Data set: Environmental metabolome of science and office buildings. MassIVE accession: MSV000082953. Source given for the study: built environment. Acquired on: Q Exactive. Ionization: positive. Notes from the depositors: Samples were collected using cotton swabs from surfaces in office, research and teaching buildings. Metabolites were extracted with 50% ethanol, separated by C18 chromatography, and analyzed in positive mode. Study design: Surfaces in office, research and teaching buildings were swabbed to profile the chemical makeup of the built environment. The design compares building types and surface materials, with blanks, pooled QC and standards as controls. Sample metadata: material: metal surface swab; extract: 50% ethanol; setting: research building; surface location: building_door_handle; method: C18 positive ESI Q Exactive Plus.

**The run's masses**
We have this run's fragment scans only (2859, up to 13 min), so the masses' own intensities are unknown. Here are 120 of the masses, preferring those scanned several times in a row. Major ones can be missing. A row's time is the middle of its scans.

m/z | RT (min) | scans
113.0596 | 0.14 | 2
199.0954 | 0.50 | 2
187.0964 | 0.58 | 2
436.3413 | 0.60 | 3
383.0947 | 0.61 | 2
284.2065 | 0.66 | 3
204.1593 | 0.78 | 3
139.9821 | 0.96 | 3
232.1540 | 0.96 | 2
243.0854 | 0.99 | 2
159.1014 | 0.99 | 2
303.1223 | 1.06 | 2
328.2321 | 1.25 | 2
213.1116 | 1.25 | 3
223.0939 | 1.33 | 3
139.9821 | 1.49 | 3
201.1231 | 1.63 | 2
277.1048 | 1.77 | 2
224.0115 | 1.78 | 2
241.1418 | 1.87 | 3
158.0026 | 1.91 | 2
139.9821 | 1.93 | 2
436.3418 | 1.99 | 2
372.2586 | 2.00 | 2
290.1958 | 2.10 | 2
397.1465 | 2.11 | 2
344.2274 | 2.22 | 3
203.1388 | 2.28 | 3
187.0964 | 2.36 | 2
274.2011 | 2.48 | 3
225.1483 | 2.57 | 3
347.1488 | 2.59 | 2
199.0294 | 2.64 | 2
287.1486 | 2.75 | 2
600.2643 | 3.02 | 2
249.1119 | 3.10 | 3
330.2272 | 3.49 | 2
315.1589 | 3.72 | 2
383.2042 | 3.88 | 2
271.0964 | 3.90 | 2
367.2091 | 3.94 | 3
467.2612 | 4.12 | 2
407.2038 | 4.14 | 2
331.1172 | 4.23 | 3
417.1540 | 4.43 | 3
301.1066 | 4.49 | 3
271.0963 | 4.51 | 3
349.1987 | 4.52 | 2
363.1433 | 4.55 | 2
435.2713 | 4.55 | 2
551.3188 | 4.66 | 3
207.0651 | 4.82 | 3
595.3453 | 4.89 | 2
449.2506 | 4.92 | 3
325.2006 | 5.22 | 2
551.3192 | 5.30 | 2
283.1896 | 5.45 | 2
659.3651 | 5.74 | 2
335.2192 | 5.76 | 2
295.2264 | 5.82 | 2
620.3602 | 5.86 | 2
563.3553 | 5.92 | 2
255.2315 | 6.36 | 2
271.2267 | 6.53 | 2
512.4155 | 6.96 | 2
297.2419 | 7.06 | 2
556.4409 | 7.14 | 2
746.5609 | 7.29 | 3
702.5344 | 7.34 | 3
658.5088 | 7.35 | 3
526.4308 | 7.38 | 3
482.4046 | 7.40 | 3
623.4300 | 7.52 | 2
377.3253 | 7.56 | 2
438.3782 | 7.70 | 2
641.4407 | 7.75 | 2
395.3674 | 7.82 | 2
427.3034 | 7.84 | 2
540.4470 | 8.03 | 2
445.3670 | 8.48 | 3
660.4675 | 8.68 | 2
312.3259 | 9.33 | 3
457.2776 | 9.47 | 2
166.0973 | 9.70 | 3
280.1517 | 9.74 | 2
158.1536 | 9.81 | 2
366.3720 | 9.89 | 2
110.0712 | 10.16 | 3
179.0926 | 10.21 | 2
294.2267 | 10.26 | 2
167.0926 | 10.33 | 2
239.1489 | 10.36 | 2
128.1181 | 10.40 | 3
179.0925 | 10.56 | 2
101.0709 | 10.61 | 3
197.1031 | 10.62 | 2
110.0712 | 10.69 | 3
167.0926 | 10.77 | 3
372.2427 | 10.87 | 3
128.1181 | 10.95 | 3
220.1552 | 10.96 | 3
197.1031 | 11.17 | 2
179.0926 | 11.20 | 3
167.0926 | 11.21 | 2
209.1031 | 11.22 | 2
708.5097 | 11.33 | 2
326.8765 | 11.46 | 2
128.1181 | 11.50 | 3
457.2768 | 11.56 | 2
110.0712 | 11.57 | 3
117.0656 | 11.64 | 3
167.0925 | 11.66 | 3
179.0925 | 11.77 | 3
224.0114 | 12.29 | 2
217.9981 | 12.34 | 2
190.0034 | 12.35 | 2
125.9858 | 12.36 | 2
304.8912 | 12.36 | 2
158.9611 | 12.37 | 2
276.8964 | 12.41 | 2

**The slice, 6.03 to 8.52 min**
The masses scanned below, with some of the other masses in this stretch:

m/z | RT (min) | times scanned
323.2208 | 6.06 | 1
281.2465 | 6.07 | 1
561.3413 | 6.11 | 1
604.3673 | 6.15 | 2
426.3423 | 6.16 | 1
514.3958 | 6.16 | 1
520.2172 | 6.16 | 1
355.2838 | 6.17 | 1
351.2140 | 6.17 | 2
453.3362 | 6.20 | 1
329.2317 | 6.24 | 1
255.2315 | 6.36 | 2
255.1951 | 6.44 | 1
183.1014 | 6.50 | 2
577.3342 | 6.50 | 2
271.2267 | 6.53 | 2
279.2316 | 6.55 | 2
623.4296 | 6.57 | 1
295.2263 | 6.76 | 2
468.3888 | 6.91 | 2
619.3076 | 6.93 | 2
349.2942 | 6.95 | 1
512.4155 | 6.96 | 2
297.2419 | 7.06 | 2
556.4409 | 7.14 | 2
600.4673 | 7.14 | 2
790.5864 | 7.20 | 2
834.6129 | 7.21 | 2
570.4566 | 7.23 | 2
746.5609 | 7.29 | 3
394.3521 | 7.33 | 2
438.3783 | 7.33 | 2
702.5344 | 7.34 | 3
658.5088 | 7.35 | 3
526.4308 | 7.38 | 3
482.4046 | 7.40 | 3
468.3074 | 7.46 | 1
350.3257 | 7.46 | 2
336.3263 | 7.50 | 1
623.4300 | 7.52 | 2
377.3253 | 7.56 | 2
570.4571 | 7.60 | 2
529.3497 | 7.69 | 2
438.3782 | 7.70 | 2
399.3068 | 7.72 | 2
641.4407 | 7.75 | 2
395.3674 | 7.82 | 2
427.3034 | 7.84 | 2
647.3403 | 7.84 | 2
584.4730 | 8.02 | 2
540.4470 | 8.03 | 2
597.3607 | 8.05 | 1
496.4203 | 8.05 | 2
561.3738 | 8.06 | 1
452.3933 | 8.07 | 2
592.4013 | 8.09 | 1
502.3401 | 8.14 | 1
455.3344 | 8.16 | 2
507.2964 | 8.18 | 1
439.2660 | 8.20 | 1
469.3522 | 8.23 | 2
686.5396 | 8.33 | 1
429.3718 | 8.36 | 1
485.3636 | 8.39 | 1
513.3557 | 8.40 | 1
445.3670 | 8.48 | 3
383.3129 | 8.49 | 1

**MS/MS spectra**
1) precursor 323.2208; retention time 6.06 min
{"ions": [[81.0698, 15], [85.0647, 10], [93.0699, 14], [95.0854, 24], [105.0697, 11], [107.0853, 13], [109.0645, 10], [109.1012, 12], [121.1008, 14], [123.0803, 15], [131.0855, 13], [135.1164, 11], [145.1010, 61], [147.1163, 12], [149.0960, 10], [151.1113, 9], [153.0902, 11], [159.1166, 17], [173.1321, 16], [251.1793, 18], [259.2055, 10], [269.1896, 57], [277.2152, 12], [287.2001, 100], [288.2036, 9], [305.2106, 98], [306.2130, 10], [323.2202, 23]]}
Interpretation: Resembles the [M+H-H2O]+ spectrum of FA 18:2;O3 (m/z 311.2217); the precursor differs by +C. Ion formula C19H31O4+. Treat the relationship as a lead only.

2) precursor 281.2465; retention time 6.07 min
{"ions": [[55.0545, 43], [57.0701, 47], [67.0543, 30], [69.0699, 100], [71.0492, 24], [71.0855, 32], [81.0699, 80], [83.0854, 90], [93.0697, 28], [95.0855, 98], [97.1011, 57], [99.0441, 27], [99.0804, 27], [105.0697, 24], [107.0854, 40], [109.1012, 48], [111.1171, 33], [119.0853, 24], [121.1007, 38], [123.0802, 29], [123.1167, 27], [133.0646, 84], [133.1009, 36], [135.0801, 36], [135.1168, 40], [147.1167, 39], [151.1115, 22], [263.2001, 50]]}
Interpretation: Fragment formulas: 109.1012 C8H13+, 97.1011 C7H13+, 95.0855 C7H11+, 83.0854 C6H11+, 81.0699 C6H9+, 69.0699 C5H9+. Composition C18H33O2+; not identified further.

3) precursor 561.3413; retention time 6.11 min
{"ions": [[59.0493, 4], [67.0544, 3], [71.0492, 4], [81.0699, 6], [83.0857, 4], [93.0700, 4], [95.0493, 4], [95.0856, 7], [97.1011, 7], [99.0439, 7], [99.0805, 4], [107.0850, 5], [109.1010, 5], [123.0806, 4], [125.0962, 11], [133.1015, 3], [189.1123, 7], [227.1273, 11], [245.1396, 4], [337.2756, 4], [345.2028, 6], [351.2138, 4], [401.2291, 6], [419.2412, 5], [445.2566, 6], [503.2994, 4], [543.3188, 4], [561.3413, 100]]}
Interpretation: Tentative composition C30H50NaO8+.

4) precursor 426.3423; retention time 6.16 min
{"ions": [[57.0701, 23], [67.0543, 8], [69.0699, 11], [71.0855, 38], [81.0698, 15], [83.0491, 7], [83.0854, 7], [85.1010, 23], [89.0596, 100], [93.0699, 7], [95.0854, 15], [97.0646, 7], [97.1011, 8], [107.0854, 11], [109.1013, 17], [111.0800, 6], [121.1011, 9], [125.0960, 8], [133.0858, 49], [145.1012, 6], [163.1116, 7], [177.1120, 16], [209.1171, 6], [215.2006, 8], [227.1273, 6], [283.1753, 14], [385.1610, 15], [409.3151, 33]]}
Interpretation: C21H48NO7+; most likely C21H44O7 as [M+NH4]+. No structure assigned. Likely class: Organooxygen compounds.

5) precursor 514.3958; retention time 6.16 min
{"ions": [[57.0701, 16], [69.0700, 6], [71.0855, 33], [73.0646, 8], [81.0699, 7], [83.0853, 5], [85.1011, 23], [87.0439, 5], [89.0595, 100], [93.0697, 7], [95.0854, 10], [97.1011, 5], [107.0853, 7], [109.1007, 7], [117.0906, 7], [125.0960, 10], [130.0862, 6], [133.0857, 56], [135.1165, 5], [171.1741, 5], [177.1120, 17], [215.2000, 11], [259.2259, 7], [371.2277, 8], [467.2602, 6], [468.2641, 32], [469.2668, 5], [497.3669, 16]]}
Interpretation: Tentative composition C25H56NO9+. A better scan would help confirm this.
Possible structures for C25H52O9 [M+NH4]+ (probability):
CCCCCCCCCOCCOCCOCCOCCOCCOCCOCCOCCO (0.39)
something else (0.61)

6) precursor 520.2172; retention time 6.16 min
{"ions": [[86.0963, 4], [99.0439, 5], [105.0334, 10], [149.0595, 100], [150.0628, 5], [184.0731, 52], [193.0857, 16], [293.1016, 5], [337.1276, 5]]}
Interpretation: C26H34NO10+ fits the precursor's mass; [M+NH4]+ of C26H30O10. Structure not assigned.

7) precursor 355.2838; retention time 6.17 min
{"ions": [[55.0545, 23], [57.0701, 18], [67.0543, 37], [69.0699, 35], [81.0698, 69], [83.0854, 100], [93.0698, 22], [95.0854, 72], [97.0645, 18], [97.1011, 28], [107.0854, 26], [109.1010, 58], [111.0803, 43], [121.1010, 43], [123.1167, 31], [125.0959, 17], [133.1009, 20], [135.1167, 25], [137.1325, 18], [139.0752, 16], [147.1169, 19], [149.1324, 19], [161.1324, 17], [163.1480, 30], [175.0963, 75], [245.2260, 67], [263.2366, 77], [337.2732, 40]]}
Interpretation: C21H39O4+; most likely C21H38O4 as [M+H]+. No structure assigned. Likely class: Fatty Acyls.

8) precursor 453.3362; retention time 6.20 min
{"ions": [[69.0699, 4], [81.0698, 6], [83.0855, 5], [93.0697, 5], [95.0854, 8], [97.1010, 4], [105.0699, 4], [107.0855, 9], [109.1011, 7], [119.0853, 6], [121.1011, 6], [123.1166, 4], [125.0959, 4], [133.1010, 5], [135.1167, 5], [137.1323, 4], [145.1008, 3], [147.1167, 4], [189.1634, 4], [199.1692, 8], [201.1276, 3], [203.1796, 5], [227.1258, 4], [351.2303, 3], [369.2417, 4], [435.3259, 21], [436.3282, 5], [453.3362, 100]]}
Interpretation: Composition C30H45O3+; not identified further.

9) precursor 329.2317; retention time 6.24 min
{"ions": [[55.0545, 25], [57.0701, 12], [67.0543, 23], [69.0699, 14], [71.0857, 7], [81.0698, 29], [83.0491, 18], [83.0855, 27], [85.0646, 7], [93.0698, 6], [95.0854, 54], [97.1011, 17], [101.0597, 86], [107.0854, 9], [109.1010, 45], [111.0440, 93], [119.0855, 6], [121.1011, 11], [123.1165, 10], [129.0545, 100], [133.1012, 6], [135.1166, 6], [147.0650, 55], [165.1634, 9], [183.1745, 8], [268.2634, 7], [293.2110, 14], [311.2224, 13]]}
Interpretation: Peaks explained: 129.0545 C6H9O3+, 111.0440 C6H7O2+, 109.1010 C8H13+, 101.0597 C5H9O2+, 95.0854 C7H11+, 81.0698 C6H9+. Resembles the [M+H]+ spectrum of FA 18:2;O (m/z 297.2424); the precursor differs by +O2. Ion C18H33O5+, neutral C18H32O5. Treat the relationship as a lead only.

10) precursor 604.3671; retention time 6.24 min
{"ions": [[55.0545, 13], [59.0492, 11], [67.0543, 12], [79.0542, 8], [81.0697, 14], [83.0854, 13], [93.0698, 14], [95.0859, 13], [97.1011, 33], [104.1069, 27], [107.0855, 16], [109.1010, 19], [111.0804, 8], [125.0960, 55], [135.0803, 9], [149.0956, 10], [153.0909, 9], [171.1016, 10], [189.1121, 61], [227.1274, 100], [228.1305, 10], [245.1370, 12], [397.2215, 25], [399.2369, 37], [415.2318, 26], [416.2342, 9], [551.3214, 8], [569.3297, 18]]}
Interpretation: Peaks explained: 399.2369 C21H35O7+, 227.1274 C12H19O4+, 189.1121 C9H17O4+, 125.0960 C8H13O+. Composition C30H54NO11+; not identified further.

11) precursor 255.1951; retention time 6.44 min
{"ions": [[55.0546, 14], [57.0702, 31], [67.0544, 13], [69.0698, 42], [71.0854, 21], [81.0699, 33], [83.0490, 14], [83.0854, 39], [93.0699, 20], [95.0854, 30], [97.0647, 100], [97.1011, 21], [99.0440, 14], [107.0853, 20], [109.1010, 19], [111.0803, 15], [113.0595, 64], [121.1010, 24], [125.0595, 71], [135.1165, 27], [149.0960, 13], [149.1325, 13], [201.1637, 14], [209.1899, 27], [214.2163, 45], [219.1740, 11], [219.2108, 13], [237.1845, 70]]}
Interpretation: Fragments: 237.1845 C15H25O2+, 125.0595 C7H9O2+, 97.0647 C6H9O+. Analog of FA 14:1; mass difference +27.9949, +CO. Formula C15H26O3, [M+H]+. Treat the relationship as a lead only.

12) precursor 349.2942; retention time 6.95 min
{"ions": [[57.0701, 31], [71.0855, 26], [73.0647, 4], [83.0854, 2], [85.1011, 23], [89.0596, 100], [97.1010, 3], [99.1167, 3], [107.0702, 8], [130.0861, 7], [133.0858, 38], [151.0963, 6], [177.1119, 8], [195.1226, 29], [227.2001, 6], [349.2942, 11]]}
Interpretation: [M+H]+ of C19H40O5; probably 2-[2-[2-(2-undecoxyethoxy)ethoxy]ethoxy]ethanol, CCCCCCCCCCCOCCOCCOCCOCCO or a near isomer. Likely class: Organooxygen compounds.

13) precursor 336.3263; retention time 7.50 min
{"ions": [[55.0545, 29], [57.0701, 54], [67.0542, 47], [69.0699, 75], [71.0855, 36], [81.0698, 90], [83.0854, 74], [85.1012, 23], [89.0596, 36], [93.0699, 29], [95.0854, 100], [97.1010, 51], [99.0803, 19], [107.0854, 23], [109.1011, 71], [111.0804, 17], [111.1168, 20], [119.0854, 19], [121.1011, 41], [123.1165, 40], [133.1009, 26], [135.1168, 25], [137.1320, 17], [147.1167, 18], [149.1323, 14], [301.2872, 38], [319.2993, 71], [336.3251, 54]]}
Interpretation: Tentatively the lipid FA 22:2 amide (C22H41NO, [M+H]+).

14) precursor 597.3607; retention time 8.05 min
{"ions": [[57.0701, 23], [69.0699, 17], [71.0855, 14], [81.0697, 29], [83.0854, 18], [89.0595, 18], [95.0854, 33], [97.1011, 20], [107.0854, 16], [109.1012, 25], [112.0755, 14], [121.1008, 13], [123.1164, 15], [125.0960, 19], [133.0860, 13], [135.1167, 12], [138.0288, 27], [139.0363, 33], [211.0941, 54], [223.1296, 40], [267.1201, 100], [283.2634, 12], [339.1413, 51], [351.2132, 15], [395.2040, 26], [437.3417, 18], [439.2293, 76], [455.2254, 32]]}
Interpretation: Tentative composition C30H54NaO10+. This ion alone may not settle the call.

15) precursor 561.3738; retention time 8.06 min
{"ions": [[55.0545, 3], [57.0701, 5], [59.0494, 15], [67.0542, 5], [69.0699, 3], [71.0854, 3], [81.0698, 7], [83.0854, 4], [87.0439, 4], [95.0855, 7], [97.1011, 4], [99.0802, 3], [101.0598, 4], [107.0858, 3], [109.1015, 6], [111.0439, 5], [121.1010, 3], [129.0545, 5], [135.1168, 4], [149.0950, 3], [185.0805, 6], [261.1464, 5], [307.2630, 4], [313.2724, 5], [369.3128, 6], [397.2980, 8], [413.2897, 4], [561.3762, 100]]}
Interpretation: Candidate ion formulas, none certain: C28H53N2O9+, score 0.47. Small ions: 109.1015 C8H13+, 95.0855 C7H11+, 81.0698 C6H9+, 59.0494 C3H7O+, 57.0701 C4H9+.

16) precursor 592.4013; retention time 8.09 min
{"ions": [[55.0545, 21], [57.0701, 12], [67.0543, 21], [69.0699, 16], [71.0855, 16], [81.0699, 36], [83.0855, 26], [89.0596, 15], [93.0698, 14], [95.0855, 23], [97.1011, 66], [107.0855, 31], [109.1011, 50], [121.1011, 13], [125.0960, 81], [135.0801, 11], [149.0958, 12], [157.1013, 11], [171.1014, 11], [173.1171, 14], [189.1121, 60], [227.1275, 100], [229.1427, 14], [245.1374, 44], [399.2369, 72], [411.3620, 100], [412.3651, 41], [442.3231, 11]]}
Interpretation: Small ions: 125.0960 C8H13O+, 109.1011 C8H13+, 107.0855 C8H11+, 97.1011 C7H13+, 81.0699 C6H9+.

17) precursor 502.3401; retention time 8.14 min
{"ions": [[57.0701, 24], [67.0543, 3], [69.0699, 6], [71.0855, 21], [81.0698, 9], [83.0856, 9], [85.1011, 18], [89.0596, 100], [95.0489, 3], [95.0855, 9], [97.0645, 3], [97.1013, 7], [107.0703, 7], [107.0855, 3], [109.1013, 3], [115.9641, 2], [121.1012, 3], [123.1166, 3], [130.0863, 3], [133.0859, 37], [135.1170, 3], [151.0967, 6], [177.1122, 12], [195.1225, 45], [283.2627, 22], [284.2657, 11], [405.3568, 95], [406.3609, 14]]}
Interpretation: [M+NH4]+ of C23H48O8S; a weak lead is CCCCCCCCCCCCCCCOCCOCCOCCOCCOS(=O)(=O)O or something close to it.

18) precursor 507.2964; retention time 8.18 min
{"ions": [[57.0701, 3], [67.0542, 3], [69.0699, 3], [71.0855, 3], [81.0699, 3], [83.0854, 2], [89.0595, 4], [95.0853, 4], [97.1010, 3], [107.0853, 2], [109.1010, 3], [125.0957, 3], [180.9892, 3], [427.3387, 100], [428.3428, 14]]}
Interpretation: Elutes with scan 17, and together they fit one molecule, C23H48O8S, as [M+NH4]+ there and [M+Na]+ here. [M+Na]+ of C23H48O8S; a weak lead is CCCCCCCCCCCCCCCOCCOCCOCCOCCOS(=O)(=O)O or something close to it. Likely class: Organic sulfuric acids and derivatives. A better scan would help confirm this.

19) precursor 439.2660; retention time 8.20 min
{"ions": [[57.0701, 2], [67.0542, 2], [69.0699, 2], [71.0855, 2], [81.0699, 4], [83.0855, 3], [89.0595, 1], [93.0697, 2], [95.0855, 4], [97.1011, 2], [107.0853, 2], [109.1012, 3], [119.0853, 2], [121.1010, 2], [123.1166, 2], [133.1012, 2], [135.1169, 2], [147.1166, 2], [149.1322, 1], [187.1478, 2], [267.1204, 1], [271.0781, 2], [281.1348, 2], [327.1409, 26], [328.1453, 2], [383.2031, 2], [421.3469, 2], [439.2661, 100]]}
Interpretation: C22H40NaO7+; most likely C22H40O7 as [M+Na]+. No structure assigned. Likely class: Carboxylic acids and derivatives. A better scan would help confirm this.
Possible structures for C22H40O7 [M+Na]+ (probability):
CCCCOC(=O)CC(O)(CC(=O)OCC(CC)CCCC)C(=O)OCCCC (0.44)
CCCCOC(=O)CC(O)(CC(=O)OCCCC)C(=O)OCC(CC)CCCC (0.08)
CCCCCCCCOC(=O)CC(O)(CC(=O)OCCCC)C(=O)OCCCC (0.06)
something else (0.42)

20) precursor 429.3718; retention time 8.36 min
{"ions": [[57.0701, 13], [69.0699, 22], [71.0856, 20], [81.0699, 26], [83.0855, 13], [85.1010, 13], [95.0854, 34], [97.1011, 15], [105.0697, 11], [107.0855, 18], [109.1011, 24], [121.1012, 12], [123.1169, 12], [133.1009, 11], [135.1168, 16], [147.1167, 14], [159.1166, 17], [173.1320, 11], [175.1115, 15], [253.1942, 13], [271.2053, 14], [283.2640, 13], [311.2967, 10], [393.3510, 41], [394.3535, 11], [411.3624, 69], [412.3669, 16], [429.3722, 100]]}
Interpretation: C29H49O2+; most likely C29H48O2 as [M+H]+. No structure assigned. Likely class: Steroids and steroid derivatives.
Possible structures for C29H48O2 [M+H]+ (probability):
CCC(CCC(C)C1CCC2C3C(=O)C=C4CC(O)CCC4(C)C3CCC12C)C(C)C (0.12)
6alpha-hydroxystigmast-4-en-3-one, CCC(CCC(C)C1CCC2C3CC(O)C4=CC(=O)CCC4(C)C3CCC12C)C(C)C (0.10)
CCC(CCC(C)C1CCC2C3C(C=O)=C4CC(O)CCC4(C)C3CCC12C)C(C)C (0.05)
something else (0.73)

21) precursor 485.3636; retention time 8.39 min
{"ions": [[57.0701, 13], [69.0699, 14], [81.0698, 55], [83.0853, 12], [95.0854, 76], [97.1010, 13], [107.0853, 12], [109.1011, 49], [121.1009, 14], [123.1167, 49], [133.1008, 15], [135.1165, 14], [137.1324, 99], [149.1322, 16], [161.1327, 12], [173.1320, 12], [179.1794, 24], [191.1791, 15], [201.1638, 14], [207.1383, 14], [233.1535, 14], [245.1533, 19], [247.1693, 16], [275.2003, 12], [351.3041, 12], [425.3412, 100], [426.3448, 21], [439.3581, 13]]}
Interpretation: Assigned ions: 425.3412 C29H45O2+, 137.1324 C10H17+. Composition C31H49O4+; not identified further. Likely class: Prenol lipids.

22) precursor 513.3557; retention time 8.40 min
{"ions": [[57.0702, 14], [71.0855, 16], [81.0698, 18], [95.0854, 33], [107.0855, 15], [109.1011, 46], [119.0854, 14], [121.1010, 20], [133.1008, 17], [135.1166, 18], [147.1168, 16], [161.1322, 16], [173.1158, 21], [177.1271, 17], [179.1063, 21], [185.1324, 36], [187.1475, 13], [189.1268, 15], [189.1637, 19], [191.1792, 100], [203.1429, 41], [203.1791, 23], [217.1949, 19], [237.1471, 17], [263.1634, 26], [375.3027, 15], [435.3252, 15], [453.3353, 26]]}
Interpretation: Tentative composition C30H50NaO5+. A better scan would help confirm this.

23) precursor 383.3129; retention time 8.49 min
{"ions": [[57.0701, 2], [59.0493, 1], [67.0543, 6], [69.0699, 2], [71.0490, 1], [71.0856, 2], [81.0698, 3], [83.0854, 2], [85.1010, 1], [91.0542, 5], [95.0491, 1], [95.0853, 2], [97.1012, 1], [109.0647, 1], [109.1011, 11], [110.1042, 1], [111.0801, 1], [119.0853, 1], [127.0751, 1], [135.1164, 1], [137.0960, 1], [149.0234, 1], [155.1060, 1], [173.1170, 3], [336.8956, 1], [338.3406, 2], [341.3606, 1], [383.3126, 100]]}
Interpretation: C21H44NaO4+; most likely C21H44O4 as [M+Na]+. No structure assigned. Likely class: Organooxygen compounds. This ion alone may not settle the call.

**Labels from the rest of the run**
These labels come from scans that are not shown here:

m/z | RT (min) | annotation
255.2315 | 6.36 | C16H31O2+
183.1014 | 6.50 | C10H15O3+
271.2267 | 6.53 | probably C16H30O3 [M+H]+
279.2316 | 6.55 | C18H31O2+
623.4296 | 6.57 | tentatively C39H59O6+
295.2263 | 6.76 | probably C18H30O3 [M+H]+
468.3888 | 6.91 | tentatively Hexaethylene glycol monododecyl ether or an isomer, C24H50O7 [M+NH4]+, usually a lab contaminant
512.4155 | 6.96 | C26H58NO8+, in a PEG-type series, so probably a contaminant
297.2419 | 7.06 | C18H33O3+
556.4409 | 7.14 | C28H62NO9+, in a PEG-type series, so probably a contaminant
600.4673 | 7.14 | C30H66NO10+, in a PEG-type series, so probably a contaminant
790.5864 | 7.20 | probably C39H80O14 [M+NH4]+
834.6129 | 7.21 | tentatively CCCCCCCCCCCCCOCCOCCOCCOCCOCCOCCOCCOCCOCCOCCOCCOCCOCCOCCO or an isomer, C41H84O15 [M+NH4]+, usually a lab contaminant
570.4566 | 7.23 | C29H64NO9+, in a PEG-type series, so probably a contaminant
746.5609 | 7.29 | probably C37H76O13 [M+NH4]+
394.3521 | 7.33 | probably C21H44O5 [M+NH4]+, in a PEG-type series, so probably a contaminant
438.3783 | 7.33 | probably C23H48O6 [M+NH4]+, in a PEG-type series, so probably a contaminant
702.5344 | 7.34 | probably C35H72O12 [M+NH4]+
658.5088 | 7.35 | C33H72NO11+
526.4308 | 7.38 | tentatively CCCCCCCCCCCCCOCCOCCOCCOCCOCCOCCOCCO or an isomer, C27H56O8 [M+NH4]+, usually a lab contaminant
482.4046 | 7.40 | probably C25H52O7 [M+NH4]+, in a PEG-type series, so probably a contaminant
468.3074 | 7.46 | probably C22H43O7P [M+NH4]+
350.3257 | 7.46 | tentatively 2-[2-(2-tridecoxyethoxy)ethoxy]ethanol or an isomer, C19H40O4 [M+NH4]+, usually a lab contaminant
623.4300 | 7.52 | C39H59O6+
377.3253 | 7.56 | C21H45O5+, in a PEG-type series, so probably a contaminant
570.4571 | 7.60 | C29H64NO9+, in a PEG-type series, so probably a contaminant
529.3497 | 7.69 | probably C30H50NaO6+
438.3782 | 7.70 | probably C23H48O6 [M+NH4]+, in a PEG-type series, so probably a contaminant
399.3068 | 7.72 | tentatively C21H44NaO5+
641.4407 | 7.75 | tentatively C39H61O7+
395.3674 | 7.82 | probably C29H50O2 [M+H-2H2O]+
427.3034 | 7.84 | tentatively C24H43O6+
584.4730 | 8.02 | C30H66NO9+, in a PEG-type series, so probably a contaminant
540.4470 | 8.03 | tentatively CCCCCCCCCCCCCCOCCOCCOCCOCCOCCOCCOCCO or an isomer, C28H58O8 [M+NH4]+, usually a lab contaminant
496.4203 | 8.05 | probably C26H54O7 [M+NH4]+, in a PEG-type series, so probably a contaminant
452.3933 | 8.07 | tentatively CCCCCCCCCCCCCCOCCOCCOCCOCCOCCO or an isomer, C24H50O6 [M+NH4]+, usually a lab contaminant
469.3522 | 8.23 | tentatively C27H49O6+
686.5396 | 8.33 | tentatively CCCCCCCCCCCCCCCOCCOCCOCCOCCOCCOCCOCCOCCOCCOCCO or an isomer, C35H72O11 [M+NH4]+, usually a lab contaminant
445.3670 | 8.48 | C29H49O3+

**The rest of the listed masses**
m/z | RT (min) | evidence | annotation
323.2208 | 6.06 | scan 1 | C19H31O4+
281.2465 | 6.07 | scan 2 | C18H33O2+
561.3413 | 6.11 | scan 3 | tentatively C30H50NaO8+
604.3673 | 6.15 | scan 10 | C30H54NO11+
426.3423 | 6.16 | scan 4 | probably C21H44O7 [M+NH4]+
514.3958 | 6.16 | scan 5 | tentatively C25H56NO9+
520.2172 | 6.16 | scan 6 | probably C26H30O10 [M+NH4]+
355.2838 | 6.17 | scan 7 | probably C21H38O4 [M+H]+
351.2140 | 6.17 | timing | probably [M+Na]+ of the molecule that gives 329.2317 (C18H32O5)
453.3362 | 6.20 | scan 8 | C30H45O3+
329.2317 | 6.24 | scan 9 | probably C18H32O5 [M+H]+
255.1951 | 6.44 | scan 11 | probably C15H26O3 [M+H]+
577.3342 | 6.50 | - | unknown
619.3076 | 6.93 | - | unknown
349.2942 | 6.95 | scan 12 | likely 2-[2-[2-(2-undecoxyethoxy)ethoxy]ethoxy]ethanol or an isomer, C19H40O5 [M+H]+, usually a lab contaminant
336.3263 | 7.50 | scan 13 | tentatively FA 22:2 amide, C22H41NO [M+H]+, usually a lab contaminant
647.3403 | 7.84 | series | probably an ethoxylated polymer, in a series with steps of C2H4O
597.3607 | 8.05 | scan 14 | tentatively C30H54NaO10+
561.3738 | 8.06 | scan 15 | unknown
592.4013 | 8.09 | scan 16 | unknown
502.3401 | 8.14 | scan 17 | tentatively CCCCCCCCCCCCCCCOCCOCCOCCOCCOS(=O)(=O)O or an isomer, C23H48O8S [M+NH4]+, usually a lab contaminant
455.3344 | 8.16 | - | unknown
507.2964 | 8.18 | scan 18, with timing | probably [M+Na]+ of the molecule that gives 502.3401 (tentatively CCCCCCCCCCCCCCCOCCOCCOCCOCCOS(=O)(=O)O or an isomer), usually a lab contaminant
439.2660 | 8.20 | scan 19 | probably C22H40O7 [M+Na]+
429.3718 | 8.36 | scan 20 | probably C29H48O2 [M+H]+
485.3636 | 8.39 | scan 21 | C31H49O4+
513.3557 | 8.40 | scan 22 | tentatively C30H50NaO5+
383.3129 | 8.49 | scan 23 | probably C21H44O4 [M+Na]+

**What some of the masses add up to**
- At 6.24 min, 2 masses probably come from one molecule, C18H32O5: 329.2317 [M+H]+ and 351.2140 [M+Na]+.
- At 8.14 min, 2 masses probably come from one molecule, tentatively CCCCCCCCCCCCCCCOCCOCCOCCOCCOS(=O)(=O)O or an isomer (C23H48O8S), usually a lab contaminant: 502.3401 [M+NH4]+ and 507.2964 [M+Na]+.